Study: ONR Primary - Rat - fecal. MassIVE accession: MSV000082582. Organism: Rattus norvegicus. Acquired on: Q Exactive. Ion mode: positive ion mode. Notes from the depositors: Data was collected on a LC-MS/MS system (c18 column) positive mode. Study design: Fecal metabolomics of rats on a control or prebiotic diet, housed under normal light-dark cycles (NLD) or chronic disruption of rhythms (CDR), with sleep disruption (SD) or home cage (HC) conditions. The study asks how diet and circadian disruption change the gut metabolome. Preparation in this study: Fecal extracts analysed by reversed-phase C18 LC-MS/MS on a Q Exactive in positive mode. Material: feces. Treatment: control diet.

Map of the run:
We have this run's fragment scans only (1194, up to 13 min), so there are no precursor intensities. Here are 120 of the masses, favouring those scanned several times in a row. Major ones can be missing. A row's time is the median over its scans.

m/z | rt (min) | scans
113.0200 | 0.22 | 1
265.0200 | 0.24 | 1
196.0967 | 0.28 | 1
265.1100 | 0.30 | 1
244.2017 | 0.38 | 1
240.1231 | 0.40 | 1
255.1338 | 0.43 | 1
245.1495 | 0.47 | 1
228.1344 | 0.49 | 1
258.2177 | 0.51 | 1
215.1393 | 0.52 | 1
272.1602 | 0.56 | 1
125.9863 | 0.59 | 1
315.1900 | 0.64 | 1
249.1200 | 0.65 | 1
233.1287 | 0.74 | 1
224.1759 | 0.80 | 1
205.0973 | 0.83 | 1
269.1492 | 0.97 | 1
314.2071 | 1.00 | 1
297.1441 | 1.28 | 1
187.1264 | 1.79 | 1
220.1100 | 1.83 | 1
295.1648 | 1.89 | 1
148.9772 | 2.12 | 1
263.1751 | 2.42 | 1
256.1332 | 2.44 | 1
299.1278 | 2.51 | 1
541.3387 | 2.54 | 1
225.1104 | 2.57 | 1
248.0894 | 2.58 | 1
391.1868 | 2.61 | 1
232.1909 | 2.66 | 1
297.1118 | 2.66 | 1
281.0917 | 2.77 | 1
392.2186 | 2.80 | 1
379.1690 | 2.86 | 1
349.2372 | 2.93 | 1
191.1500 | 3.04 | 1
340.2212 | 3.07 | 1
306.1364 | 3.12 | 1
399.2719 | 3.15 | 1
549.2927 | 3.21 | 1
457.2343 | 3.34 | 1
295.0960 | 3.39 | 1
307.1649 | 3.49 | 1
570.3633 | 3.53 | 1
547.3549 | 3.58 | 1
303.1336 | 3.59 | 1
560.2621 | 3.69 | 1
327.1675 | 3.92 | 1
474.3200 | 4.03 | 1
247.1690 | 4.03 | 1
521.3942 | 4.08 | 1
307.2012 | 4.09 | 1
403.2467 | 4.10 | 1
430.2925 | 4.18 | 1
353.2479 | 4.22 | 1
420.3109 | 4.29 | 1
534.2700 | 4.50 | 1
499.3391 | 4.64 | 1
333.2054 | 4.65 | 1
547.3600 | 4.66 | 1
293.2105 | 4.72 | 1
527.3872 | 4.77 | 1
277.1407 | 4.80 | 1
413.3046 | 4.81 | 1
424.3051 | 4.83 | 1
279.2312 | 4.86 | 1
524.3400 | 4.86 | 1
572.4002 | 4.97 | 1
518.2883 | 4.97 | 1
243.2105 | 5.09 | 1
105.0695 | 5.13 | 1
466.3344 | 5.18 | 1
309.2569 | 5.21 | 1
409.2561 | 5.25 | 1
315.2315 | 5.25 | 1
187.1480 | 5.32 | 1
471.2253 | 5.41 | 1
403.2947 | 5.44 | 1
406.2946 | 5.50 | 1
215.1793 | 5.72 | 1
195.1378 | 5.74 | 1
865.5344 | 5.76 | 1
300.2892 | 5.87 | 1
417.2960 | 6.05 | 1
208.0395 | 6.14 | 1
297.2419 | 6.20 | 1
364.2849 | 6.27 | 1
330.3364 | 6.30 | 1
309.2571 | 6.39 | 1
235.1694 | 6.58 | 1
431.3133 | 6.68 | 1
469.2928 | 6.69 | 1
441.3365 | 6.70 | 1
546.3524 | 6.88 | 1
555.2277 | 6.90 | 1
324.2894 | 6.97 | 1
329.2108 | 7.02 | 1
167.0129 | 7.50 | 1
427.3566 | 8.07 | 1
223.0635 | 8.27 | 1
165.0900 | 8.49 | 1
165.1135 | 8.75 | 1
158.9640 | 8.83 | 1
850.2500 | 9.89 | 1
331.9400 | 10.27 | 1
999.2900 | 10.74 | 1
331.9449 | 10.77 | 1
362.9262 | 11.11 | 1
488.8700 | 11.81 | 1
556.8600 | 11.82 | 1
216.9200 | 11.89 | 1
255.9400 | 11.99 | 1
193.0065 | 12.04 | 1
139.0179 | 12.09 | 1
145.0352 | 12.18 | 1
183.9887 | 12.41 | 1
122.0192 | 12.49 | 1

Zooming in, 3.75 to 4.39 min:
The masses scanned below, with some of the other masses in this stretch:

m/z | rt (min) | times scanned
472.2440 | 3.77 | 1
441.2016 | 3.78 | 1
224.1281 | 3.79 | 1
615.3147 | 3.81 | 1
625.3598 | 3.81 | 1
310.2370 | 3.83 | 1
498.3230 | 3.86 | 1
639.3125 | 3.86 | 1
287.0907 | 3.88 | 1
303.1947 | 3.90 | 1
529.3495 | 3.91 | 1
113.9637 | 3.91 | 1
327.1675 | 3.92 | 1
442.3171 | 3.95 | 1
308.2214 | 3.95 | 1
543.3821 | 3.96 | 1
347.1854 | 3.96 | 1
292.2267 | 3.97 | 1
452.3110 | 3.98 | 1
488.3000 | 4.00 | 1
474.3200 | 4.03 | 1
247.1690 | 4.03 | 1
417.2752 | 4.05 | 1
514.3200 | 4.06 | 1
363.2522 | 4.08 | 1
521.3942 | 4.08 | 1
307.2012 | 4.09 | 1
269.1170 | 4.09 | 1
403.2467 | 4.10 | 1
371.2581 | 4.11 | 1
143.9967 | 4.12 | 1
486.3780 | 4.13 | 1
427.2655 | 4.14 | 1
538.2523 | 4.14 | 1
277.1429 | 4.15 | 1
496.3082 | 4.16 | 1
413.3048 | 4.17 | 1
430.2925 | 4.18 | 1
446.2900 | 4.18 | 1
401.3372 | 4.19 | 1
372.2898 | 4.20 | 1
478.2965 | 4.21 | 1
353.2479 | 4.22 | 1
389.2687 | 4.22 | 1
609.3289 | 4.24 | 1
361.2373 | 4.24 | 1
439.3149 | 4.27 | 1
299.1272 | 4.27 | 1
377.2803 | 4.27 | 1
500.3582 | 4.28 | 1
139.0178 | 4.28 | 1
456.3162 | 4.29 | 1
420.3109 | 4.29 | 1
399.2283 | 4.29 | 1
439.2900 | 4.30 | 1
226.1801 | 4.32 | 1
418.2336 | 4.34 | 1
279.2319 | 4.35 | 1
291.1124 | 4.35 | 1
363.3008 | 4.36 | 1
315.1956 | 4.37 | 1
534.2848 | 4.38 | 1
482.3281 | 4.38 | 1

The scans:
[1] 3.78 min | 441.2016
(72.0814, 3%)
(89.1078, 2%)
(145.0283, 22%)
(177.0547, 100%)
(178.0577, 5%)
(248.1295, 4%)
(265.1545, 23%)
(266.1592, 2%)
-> C24H28N2O6, seen as [M+H]+. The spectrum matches Diferuloyl putrescine, c1(O)ccc(C=CC(=O)NCCCCNC(=O)C=Cc2ccc(O)c(OC)c2)cc1OC (MSI level 2).
Assigned peaks:
145.0283 C9H5O2+
177.0547 C10H9O3+ feruloyl acylium
248.1295 C14H18NO3+ (piece *CCCCNC(=O)C=Cc1ccc(O)c(OC)c1)
265.1545 C14H21N2O3+ (piece *NCCCCNC(=O)C=Cc1ccc(O)c(OC)c1)

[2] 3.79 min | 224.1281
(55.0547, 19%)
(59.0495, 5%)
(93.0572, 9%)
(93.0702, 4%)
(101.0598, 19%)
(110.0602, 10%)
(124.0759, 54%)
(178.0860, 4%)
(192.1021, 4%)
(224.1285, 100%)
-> Ion formula C12H18NO3+; adduct and structure open. (p = 1.00).
Assigned peaks:
55.0547 C4H7+
59.0495 C3H7O+
93.0572 C6H7N+•
93.0702 C7H9+
101.0598 C5H9O2+
110.0602 C6H8NO+
124.0759 C7H10NO+
178.0860 C10H12NO2+ loss of C2H6O
192.1021 C11H14NO2+ loss of CH4O
224.1285 C12H18NO3+ (precursor)

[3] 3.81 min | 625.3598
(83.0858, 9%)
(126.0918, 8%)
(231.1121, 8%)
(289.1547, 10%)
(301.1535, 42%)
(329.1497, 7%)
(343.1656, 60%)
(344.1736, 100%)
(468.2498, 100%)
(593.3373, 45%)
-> C34H49N4O7+; most likely C34H48N4O7 as [M+H]+. No structure assigned. (p = 0.97).
Assigned peaks:
83.0858 C6H11+
126.0918 C7H12NO+
231.1121 C13H15N2O2+
289.1547 C16H21N2O3+
301.1535 C14H23NO6+•
329.1497 C18H21N2O4+
343.1656 C19H23N2O4+
344.1736 C19H24N2O4+•
468.2498 C26H34N3O5+

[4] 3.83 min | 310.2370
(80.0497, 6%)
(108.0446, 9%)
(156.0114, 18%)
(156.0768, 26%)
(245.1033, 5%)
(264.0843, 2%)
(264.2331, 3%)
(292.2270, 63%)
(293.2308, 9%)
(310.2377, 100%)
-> Ion formula probably C18H32NO3+. Another ion of the same compound would help confirm this. (p = 0.55).
Assigned peaks:
80.0497 C5H6N+
108.0446 C6H6NO+
264.2331 C17H30NO+ loss of CH2O2
292.2270 C18H30NO2+ loss of H2O
310.2377 C18H32NO3+ (precursor)

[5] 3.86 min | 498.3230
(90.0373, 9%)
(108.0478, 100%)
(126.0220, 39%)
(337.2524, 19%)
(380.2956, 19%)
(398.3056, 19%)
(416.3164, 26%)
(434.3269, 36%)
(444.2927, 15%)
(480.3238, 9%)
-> C27H48NO5S+; most likely C27H47NO5S as [M+H]+. No structure assigned. (p = 0.93).
Assigned peaks:
90.0373 C3H8NS+
108.0478 C3H10NOS+
126.0220 C2H8NO3S+
337.2524 C24H33O+
380.2956 C26H38NO+
398.3056 C26H40NO2+
416.3164 C26H42NO3+
434.3269 C26H44NO4+ loss of CH4OS
444.2927 C27H42NO2S+ loss of 3 H2O
Possible structures for C27H47NO5S [M+H]+ (probability):
CC(CCC(=O)NCCS(C)=O)C1CCC2C3C(O)CC4CC(O)CCC4(C)C3CC(O)C12C (0.19)
CC(CCC(=O)NCCS(C)=O)C1CCC2C3C(O)C(O)C4CC(O)CCC4(C)C3CCC12C (in silico) (0.11)
something else (0.70)

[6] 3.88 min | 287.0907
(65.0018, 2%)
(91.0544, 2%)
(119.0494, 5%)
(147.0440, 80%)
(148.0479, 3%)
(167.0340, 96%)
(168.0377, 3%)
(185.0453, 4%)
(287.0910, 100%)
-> [M+H]+ of C16H14O5, probably Sakuranetin, COc1cc(O)c2c(c1)OC(c1ccc(O)cc1)CC2=O. (p = 0.74).
Assigned peaks:
119.0494 C8H7O+
147.0440 C9H7O2+
167.0340 C8H7O4+
287.0910 C16H15O5+ (precursor)
Possible structures for C16H14O5 [M+H]+ (probability):
Sakuranetin, COc1cc(O)c2c(c1)OC(c1ccc(O)cc1)CC2=O (0.74)
something else (0.26)

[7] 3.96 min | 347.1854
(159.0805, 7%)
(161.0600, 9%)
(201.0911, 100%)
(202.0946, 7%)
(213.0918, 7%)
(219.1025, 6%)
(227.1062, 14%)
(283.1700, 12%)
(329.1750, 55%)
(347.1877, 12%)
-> Ion formula C20H27O5+; adduct and structure open. (p = 1.00).
Assigned peaks:
159.0805 C11H11O+
161.0600 C10H9O2+
201.0911 C13H13O2+
213.0918 C14H13O2+
219.1025 C13H15O3+
227.1062 C15H15O2+
283.1700 C19H23O2+ loss of CH2O2 + H2O
329.1750 C20H25O4+ loss of H2O
347.1877 C20H27O5+ (precursor)

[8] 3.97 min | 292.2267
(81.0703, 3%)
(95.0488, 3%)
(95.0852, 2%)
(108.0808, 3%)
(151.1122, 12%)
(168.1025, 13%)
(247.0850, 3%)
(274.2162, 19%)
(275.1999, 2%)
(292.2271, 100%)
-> Ion formula C18H30NO2+; adduct and structure open. (p = 0.97).
Assigned peaks:
81.0703 C6H9+
95.0488 C6H7O+
95.0852 C7H11+
108.0808 C7H10N+
151.1122 C10H15O+
168.1025 C9H14NO2+
274.2162 C18H28NO+ loss of H2O
275.1999 C18H27O2+ loss of NH3
292.2271 C18H30NO2+ (precursor)

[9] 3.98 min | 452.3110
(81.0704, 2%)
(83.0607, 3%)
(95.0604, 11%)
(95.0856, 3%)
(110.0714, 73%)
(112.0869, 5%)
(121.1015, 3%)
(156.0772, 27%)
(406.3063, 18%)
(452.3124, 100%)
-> C24H42N3O5+; most likely C24H41N3O5 as [M+H]+. No structure assigned. (p = 0.91).
Assigned peaks:
83.0607 C4H7N2+
95.0604 C5H7N2+
110.0714 C5H8N3+
112.0869 C5H10N3+
156.0772 C6H10N3O2+
406.3063 C23H40N3O3+ loss of CH2O2
452.3124 C24H42N3O5+ (precursor)
Possible structures for C24H41N3O5 [M+H]+ (probability):
O=C(O)CCCCCCCCCCCCCCCCC(=O)NC(Cc1cnc[nH]1)C(=O)O (in silico) (0.09)
O=C(CCCCCCCC1OC1CCCCCCCCO)NC(Cc1cnc[nH]1)C(=O)O (in silico) (0.05)
something else (0.86)

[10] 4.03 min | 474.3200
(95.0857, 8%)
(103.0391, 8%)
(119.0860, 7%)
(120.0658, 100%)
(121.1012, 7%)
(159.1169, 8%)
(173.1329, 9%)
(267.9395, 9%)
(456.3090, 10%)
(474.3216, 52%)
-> Ion formula probably C28H44NO5+. (p = 0.75).
Assigned peaks:
95.0857 C7H11+
103.0391 C4H7O3+
119.0860 C9H11+
120.0658 C4H10NO3+
121.1012 C9H13+
159.1169 C12H15+
173.1329 C13H17+
474.3216 C28H44NO5+ (precursor)

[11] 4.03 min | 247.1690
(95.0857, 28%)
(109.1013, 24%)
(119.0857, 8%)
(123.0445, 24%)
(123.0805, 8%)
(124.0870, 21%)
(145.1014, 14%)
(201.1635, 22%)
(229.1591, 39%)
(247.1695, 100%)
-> Ion formula C16H23O2+; adduct and structure open. (p = 1.00).
Assigned peaks:
95.0857 C7H11+
109.1013 C8H13+
119.0857 C9H11+
123.0445 C7H7O2+
123.0805 C8H11O+
145.1014 C11H13+
201.1635 C15H21+ loss of CH2O2
229.1591 C16H21O+ loss of H2O
247.1695 C16H23O2+ (precursor)

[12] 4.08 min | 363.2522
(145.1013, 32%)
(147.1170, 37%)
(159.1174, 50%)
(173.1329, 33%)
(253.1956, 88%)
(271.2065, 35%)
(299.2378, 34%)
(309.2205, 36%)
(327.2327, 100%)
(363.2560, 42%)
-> Ion formula C22H35O4+; adduct and structure open. (p = 1.00). Likely class: Steroids and steroid derivatives.
Assigned peaks:
145.1013 C11H13+
147.1170 C11H15+
159.1174 C12H15+
173.1329 C13H17+
253.1956 C19H25+
271.2065 C19H27O+ loss of C3H8O3
299.2378 C21H31O+ loss of CH2O2 + H2O
309.2205 C22H29O+ loss of 3 H2O
327.2327 C22H31O2+ loss of 2 H2O
363.2560 C22H35O4+ (precursor)

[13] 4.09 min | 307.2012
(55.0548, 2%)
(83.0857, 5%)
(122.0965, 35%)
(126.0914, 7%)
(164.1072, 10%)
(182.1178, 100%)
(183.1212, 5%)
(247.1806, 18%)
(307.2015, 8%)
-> Ion formula probably C17H27N2O3+. (p = 0.51).
Assigned peaks:
83.0857 C6H11+
122.0965 C8H12N+
126.0914 C7H12NO+
164.1072 C10H14NO+
182.1178 C10H16NO2+
247.1806 C15H23N2O+ loss of C2H4O2
307.2015 C17H27N2O3+ (precursor)

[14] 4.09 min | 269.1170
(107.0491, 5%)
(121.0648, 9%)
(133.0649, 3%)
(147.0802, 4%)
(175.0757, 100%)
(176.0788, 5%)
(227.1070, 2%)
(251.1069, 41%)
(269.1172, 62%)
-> Ion formula C17H17O3+; adduct and structure open. (p = 1.00).
Assigned peaks:
107.0491 C7H7O+
121.0648 C8H9O+
147.0802 C10H11O+
175.0757 C11H11O2+ loss of C6H6O
251.1069 C17H15O2+ loss of H2O
269.1172 C17H17O3+ (precursor)

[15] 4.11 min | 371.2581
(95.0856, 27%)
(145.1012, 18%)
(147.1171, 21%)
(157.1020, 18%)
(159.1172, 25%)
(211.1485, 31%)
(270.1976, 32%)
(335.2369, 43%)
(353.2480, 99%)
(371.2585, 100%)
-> Ion formula C24H35O3+; adduct and structure open. (p = 1.00). Likely class: Steroids and steroid derivatives.
Assigned peaks:
95.0856 C7H11+
145.1012 C11H13+
147.1171 C11H15+
157.1020 C12H13+
159.1172 C12H15+
211.1485 C16H19+
270.1976 C19H26O+•
335.2369 C24H31O+ loss of 2 H2O
353.2480 C24H33O2+ loss of H2O
371.2585 C24H35O3+ (precursor)

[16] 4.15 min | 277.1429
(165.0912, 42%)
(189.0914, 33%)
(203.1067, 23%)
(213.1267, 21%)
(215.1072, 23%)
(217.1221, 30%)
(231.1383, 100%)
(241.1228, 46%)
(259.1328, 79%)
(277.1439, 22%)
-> C16H21O4+; most likely C16H20O4 as [M+H]+. No structure assigned. (p = 0.85).
Assigned peaks:
165.0912 C10H13O2+
189.0914 C12H13O2+ loss of C4H8O2
203.1067 C13H15O2+ loss of C3H6O2
213.1267 C15H17O+ loss of CH2O2 + H2O
215.1072 C14H15O2+ loss of C2H6O2
217.1221 C14H17O2+ loss of C2H4O2
231.1383 C15H19O2+ loss of CH2O2
241.1228 C16H17O2+ loss of 2 H2O
259.1328 C16H19O3+ loss of H2O
277.1439 C16H21O4+ (precursor)
Possible structures (probability):
CC1=C(C)C(=O)C(CCC2(C)CCC(=O)O2)=C(C)C1=O as [M+H]+ (0.21)
CC(=CCC1=C(C)C(=O)C(C)=C(C)C1=O)CCC(=O)O as [M+H]+ (0.16)
Tocopheronic acid, CC1=C(C)C(=O)C(CCC(C)(O)CCC(=O)O)=C(C)C1=O as [M+H-H2O]+ (0.07)
something else (0.56)

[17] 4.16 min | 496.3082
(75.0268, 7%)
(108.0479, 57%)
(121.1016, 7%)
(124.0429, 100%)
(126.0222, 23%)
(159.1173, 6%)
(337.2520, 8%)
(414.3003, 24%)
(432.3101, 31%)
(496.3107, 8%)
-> Ion formula C27H46NO5S+; adduct and structure open. (p = 0.95). Likely class: Steroids and steroid derivatives.
Assigned peaks:
75.0268 C3H7S+
108.0479 C3H10NOS+
121.1016 C9H13+
124.0429 C3H10NO2S+
126.0222 C2H8NO3S+
159.1173 C12H15+
337.2520 C24H33O+
414.3003 C26H40NO3+
432.3101 C26H42NO4+ loss of CH4OS
496.3107 C27H46NO5S+ (precursor)
Possible structures for C27H45NO5S [M+H]+ (probability):
CC(CCC(=O)NCCS(C)(=O)=O)C1CCC2C3C(=O)CC4CC(O)CCC4(C)C3CCC12C (0.13)
something else (0.87)

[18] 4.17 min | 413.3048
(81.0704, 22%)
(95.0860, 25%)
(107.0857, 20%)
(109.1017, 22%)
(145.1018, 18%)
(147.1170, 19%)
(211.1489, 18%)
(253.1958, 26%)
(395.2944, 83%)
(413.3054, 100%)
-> Ion formula C27H41O3+; adduct and structure open. (p = 0.98).
Assigned peaks:
81.0704 C6H9+
95.0860 C7H11+
107.0857 C8H11+
109.1017 C8H13+
145.1018 C11H13+
147.1170 C11H15+
211.1489 C16H19+
253.1958 C19H25+
395.2944 C27H39O2+ loss of H2O
413.3054 C27H41O3+ (precursor)

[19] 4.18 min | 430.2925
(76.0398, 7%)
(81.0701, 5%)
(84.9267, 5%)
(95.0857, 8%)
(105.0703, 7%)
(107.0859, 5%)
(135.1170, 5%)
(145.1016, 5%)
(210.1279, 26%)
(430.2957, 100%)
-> Ion formula C24H41NNaO4+; adduct and structure open. Another ion of the same compound would help confirm this. (p = 0.96).
Assigned peaks:
76.0398 C2H6NO2+
81.0701 C6H9+
95.0857 C7H11+
105.0703 C8H9+
107.0859 C8H11+
135.1170 C10H15+
145.1016 C11H13+
210.1279 C15H16N+
430.2957 C24H41NNaO4+ (precursor)

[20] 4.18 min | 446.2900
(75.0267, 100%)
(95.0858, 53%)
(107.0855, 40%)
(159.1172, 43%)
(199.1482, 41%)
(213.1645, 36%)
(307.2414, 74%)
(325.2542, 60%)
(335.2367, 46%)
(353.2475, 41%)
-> Ion formula C26H40NO5+; adduct and structure open. (p = 0.99).
Assigned peaks:
95.0858 C7H11+
107.0855 C8H11+
159.1172 C12H15+
199.1482 C15H19+
213.1645 C16H21+
307.2414 C23H31+
325.2542 C23H33O+
335.2367 C24H31O+
353.2475 C24H33O2+ loss of C2H7NO3
Possible structures (probability):
Glyco-delta22-omega-muricholic acid, CC(C=CC(=O)NCC(=O)O)C1CCC2C3C(O)C(O)C4CC(O)CCC4(C)C3CCC12C as [M+H-H2O]+ (0.06)
CC(=CCC(=O)NCC(=O)O)C1CCC2C3C(=O)CC4CC(O)CCC4(C)C3CCC12C as [M+H]+ (in silico) (0.04)
something else (0.90)

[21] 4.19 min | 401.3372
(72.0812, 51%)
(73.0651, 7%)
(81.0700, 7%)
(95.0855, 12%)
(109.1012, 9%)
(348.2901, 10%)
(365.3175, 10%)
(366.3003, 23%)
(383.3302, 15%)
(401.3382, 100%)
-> C22H45N2O4+; most likely C22H44N2O4 as [M+H]+. No structure assigned. (p = 0.96).
Assigned peaks:
72.0812 C4H10N+
73.0651 C4H9O+
81.0700 C6H9+
95.0855 C7H11+
109.1012 C8H13+
348.2901 C22H38NO2+ loss of 2 H2O + NH3
365.3175 C22H41N2O2+ loss of 2 H2O
366.3003 C22H40NO3+ loss of H2O + NH3
401.3382 C22H45N2O4+ (precursor)

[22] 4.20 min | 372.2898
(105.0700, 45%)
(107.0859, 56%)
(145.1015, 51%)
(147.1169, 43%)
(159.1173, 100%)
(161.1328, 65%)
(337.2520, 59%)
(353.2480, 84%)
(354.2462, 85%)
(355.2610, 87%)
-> Ion formula C24H38NO2+; adduct and structure open. (p = 0.99).
Assigned peaks:
105.0700 C8H9+
107.0859 C8H11+
145.1015 C11H13+
147.1169 C11H15+
159.1173 C12H15+
161.1328 C12H17+
337.2520 C24H33O+ loss of H2O + NH3

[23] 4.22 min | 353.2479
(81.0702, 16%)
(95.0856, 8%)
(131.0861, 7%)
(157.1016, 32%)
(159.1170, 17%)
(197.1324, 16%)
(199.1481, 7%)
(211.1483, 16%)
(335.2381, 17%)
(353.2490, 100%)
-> Ion formula C24H33O2+; adduct and structure open. May be an in-source fragment. (p = 0.99).
Assigned peaks:
81.0702 C6H9+
95.0856 C7H11+
131.0861 C10H11+
157.1016 C12H13+
159.1170 C12H15+
197.1324 C15H17+
199.1481 C15H19+
211.1483 C16H19+
335.2381 C24H31O+ loss of H2O
353.2490 C24H33O2+ (precursor)

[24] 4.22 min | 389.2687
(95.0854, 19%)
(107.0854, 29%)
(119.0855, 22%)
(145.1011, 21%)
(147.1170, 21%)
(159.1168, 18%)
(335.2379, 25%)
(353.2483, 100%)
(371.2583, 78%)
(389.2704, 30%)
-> Ion formula C24H37O4+; adduct and structure open. (p = 1.00).
Assigned peaks:
95.0854 C7H11+
107.0854 C8H11+
119.0855 C9H11+
145.1011 C11H13+
147.1170 C11H15+
159.1168 C12H15+
335.2379 C24H31O+ loss of 3 H2O
353.2483 C24H33O2+ loss of 2 H2O
371.2583 C24H35O3+ loss of H2O
389.2704 C24H37O4+ (precursor)

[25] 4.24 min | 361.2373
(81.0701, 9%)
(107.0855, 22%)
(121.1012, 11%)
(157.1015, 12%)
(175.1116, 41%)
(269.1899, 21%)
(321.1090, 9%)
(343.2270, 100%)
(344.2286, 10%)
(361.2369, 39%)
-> C22H33O4+; most likely C22H32O4 as [M+H]+. No structure assigned. (p = 0.90).
Assigned peaks:
81.0701 C6H9+
107.0855 C8H11+
121.1012 C9H13+
157.1015 C12H13+
175.1116 C12H15O+
269.1899 C19H25O+ loss of C3H8O3
343.2270 C22H31O3+ loss of H2O
361.2369 C22H33O4+ (precursor)
Possible structures for C22H32O4 [M+H]+ (probability):
9alpha-hydroxy-3-oxo-23,24-bisnorchol-4-en-22-oate, CC(C(=O)O)C1CCC2C3CCC4=CC(=O)CCC4(C)C3(O)CCC12C (0.06)
CC(C(=O)O)C1CCC2C3CCC4CC5CCC4(C)C3(O5)C(=O)CC12C (0.04)
CC(C(=O)O)C1CCC2C3=CC(=O)C4CC(O)CCC4(C)C3CCC21C (in silico) (0.03)
something else (0.87)

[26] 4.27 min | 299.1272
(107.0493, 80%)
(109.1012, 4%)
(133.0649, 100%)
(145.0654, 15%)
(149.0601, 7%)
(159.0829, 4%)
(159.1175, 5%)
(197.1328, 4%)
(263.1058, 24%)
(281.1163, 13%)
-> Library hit: Enterolactone; C18H18O4; [M+H]+; O=C1OCC(Cc2cccc(O)c2)C1Cc1cccc(O)c1. No standard was run, so an isomer is possible.
Assigned peaks:
107.0493 C7H7O+ (piece *Cc1cccc(O)c1)
133.0649 C9H9O+
145.0654 C10H9O+
149.0601 C9H9O2+
263.1058 C18H15O2+ loss of 2 H2O
281.1163 C18H17O3+ loss of H2O

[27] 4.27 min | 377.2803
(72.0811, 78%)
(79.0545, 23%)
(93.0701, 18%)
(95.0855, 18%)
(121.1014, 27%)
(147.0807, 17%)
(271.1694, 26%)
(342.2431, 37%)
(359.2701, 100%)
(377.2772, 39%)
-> C22H37N2O3+; most likely C22H36N2O3 as [M+H]+. No structure assigned. (p = 0.94).
Assigned peaks:
72.0811 C4H10N+
79.0545 C6H7+
93.0701 C7H9+
95.0855 C7H11+
121.1014 C9H13+
147.0807 C10H11O+
342.2431 C22H32NO2+ loss of H2O + NH3
359.2701 C22H35N2O2+ loss of H2O
377.2772 C22H37N2O3+ (precursor)

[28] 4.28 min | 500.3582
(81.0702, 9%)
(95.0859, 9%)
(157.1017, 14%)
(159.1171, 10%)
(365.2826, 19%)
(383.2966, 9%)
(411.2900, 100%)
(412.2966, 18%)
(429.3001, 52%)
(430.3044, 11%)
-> C27H50NO7+; most likely C27H46O7 as [M+NH4]+. No structure assigned. (p = 0.94).
Assigned peaks:
81.0702 C6H9+
95.0859 C7H11+
157.1017 C12H13+
159.1171 C12H15+
383.2966 C26H39O2+
411.2900 C27H39O3+
412.2966 C27H40O3+•
429.3001 C27H41O4+
Possible structures for C27H46O7 [M+NH4]+ (probability):
CC(CCC(O)C(C)C(=O)O)C1CCC2C3C(O)CC4CC(O)CC(O)C4(C)C3CC(O)C12C (0.08)
CC(CCC(O)C(C)C(=O)O)C1CCC2C3C(O)C(O)C4CC(O)CCC4(C)C3CC(O)C12C (0.05)
something else (0.87)

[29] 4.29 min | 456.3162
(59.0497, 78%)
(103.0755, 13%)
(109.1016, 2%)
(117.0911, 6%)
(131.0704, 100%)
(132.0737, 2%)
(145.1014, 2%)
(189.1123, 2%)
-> C21H46NO9+; most likely C21H42O9 as [M+NH4]+. No structure assigned. (p = 0.99).
Assigned peaks:
59.0497 C3H7O+
103.0755 C5H11O2+
117.0911 C6H13O2+
131.0704 C6H11O3+
Possible structures for C21H42O9 [M+NH4]+ (probability):
CC(O)COC(C)COC(C)COC(C)COC(C)COC(C)COC(C)C(=O)O (in silico) (0.15)
CC(O)COC(C)COC(C)COC(C)COC(C)COC(C)COCCC(=O)O (0.05)
something else (0.80)

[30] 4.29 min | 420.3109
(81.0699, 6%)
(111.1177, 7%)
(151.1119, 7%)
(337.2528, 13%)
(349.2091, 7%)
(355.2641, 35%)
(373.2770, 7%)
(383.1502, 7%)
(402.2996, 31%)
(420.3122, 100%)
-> Ion formula C25H42NO4+; adduct and structure open. (p = 0.93).
Assigned peaks:
81.0699 C6H9+
111.1177 C8H15+
151.1119 C10H15O+
337.2528 C24H33O+
355.2641 C24H35O2+
402.2996 C25H40NO3+ loss of H2O
420.3122 C25H42NO4+ (precursor)

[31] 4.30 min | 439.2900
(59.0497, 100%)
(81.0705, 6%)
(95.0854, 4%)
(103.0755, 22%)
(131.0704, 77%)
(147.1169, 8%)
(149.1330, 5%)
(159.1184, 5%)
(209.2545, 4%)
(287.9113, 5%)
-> Comes out with scan 29, and the two masses fit one molecule, C21H42O9, as [M+NH4]+ there and [M+H]+ here. The ion is then C21H43O9+.
Assigned peaks:
59.0497 C3H7O+
81.0705 C6H9+
95.0854 C7H11+
103.0755 C5H11O2+
131.0704 C6H11O3+
147.1169 C11H15+
149.1330 C11H17+
Possible structures for C21H42O9 [M+H]+ (probability):
CC(O)COC(C)COC(C)COC(C)COC(C)COC(C)COC(C)C(=O)O (in silico) (0.17)
CC(O)COC(C)COC(C)COC(C)COC(C)COC(C)COCCC(=O)O (0.08)
something else (0.75)

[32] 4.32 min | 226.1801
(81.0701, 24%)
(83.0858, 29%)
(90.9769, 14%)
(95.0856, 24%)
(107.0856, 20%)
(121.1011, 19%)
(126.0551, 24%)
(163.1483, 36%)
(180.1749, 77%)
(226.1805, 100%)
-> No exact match. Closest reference: FA 13:1;O2 ([M+H-H2O]+ 227.1642), shifted by -0.9840 (+HN -O). That gives C13H24NO2+. Suggests O replaced by NH (such as acid to amide). Treat the relationship as a lead only.
Assigned peaks:
81.0701 C6H9+
83.0858 C6H11+
95.0856 C7H11+
107.0856 C8H11+
121.1011 C9H13+
163.1483 C12H19+ loss of CH5NO2
180.1749 C12H22N+ loss of CH2O2
226.1805 C13H24NO2+ (precursor)

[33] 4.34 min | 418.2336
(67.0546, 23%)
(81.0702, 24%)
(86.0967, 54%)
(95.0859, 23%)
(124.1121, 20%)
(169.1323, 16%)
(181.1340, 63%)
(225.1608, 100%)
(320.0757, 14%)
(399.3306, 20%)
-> Small ions: 124.1121 C8H14N+, 95.0859 C7H11+, 86.0967 C5H12N+, 81.0702 C6H9+, 67.0546 C5H7+. Commonly read as 86.0967 (leucine or isoleucine immonium), though other structures fit. Tentative formulas, best first: C22H32N3O5+ 0.45.

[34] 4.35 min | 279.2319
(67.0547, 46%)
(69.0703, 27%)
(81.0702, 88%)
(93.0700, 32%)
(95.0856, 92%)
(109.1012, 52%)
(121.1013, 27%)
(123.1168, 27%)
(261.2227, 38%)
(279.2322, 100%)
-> Ion formula C18H31O2+; adduct and structure open. (p = 1.00). Likely class: Fatty Acyls.
Assigned peaks:
67.0547 C5H7+
69.0703 C5H9+
81.0702 C6H9+
93.0700 C7H9+
95.0856 C7H11+
109.1012 C8H13+
121.1013 C9H13+
123.1168 C9H15+
261.2227 C18H29O+ loss of H2O
279.2322 C18H31O2+ (precursor)

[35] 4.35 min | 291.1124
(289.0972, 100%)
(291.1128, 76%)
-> Ion formula probably C18H15N2O2+. This scan alone may not settle the call.

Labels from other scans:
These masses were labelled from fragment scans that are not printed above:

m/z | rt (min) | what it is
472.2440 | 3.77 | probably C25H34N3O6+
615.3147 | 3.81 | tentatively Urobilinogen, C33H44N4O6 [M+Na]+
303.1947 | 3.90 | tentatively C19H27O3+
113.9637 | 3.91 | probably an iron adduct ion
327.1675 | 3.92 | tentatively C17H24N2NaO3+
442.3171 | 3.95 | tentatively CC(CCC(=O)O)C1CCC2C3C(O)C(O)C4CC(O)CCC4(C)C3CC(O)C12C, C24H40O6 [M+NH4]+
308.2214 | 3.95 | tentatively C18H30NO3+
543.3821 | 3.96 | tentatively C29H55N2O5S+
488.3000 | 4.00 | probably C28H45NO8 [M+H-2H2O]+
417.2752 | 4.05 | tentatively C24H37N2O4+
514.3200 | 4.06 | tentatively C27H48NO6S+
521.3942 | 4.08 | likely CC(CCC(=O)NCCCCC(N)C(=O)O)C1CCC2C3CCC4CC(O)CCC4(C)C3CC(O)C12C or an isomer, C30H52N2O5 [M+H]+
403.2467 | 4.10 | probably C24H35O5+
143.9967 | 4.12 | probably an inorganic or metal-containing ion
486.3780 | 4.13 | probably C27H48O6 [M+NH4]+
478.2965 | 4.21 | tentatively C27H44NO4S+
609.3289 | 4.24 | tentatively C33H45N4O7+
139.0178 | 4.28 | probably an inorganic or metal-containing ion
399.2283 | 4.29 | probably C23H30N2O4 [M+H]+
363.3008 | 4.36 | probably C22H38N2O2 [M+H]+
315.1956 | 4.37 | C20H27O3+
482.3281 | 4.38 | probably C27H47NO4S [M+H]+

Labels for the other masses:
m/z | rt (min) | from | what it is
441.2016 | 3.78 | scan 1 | putatively Diferuloyl putrescine, C24H28N2O6 [M+H]+
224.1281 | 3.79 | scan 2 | C12H18NO3+
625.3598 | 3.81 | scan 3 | probably C34H48N4O7 [M+H]+
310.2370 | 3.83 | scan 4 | tentatively C18H32NO3+
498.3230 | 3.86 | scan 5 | probably C27H47NO5S [M+H]+
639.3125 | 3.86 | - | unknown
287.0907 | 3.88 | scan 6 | likely Sakuranetin, C16H14O5 [M+H]+
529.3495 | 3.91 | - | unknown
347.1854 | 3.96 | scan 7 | C20H27O5+
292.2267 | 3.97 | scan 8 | C18H30NO2+
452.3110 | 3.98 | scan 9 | probably C24H41N3O5 [M+H]+
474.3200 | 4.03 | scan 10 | tentatively C28H44NO5+
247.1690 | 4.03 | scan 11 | C16H23O2+
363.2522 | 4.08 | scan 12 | C22H35O4+
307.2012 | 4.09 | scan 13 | tentatively C17H27N2O3+
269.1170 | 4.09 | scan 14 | C17H17O3+
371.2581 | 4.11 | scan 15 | C24H35O3+
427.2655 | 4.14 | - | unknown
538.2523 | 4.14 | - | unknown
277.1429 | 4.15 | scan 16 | probably C16H20O4 [M+H]+
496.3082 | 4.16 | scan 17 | C27H46NO5S+
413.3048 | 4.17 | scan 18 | C27H41O3+
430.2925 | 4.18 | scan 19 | probably C24H41NNaO4+
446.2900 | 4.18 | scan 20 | C26H40NO5+
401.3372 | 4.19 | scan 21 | probably C22H44N2O4 [M+H]+
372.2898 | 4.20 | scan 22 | C24H38NO2+
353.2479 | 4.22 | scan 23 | C24H33O2+
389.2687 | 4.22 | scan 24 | C24H37O4+
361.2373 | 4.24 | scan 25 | probably C22H32O4 [M+H]+
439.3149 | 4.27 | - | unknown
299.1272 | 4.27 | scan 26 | putatively Enterolactone, C18H18O4 [M+H]+
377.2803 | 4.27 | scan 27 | probably C22H36N2O3 [M+H]+
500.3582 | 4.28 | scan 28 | probably C27H46O7 [M+NH4]+
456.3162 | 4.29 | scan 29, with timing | probably [M+NH4]+ of the molecule that gives 439.2900 (C21H42O9)
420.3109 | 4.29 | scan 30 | C25H42NO4+
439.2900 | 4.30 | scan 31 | probably C21H42O9 [M+H]+
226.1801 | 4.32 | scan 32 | C13H24NO2+
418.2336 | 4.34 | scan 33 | unknown
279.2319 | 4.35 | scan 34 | C18H31O2+
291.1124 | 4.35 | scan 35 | tentatively C18H15N2O2+
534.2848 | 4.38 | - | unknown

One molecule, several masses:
- At 4.30 min, 2 masses probably come from one molecule, C21H42O9: 439.2900 [M+H]+ and 456.3162 [M+NH4]+.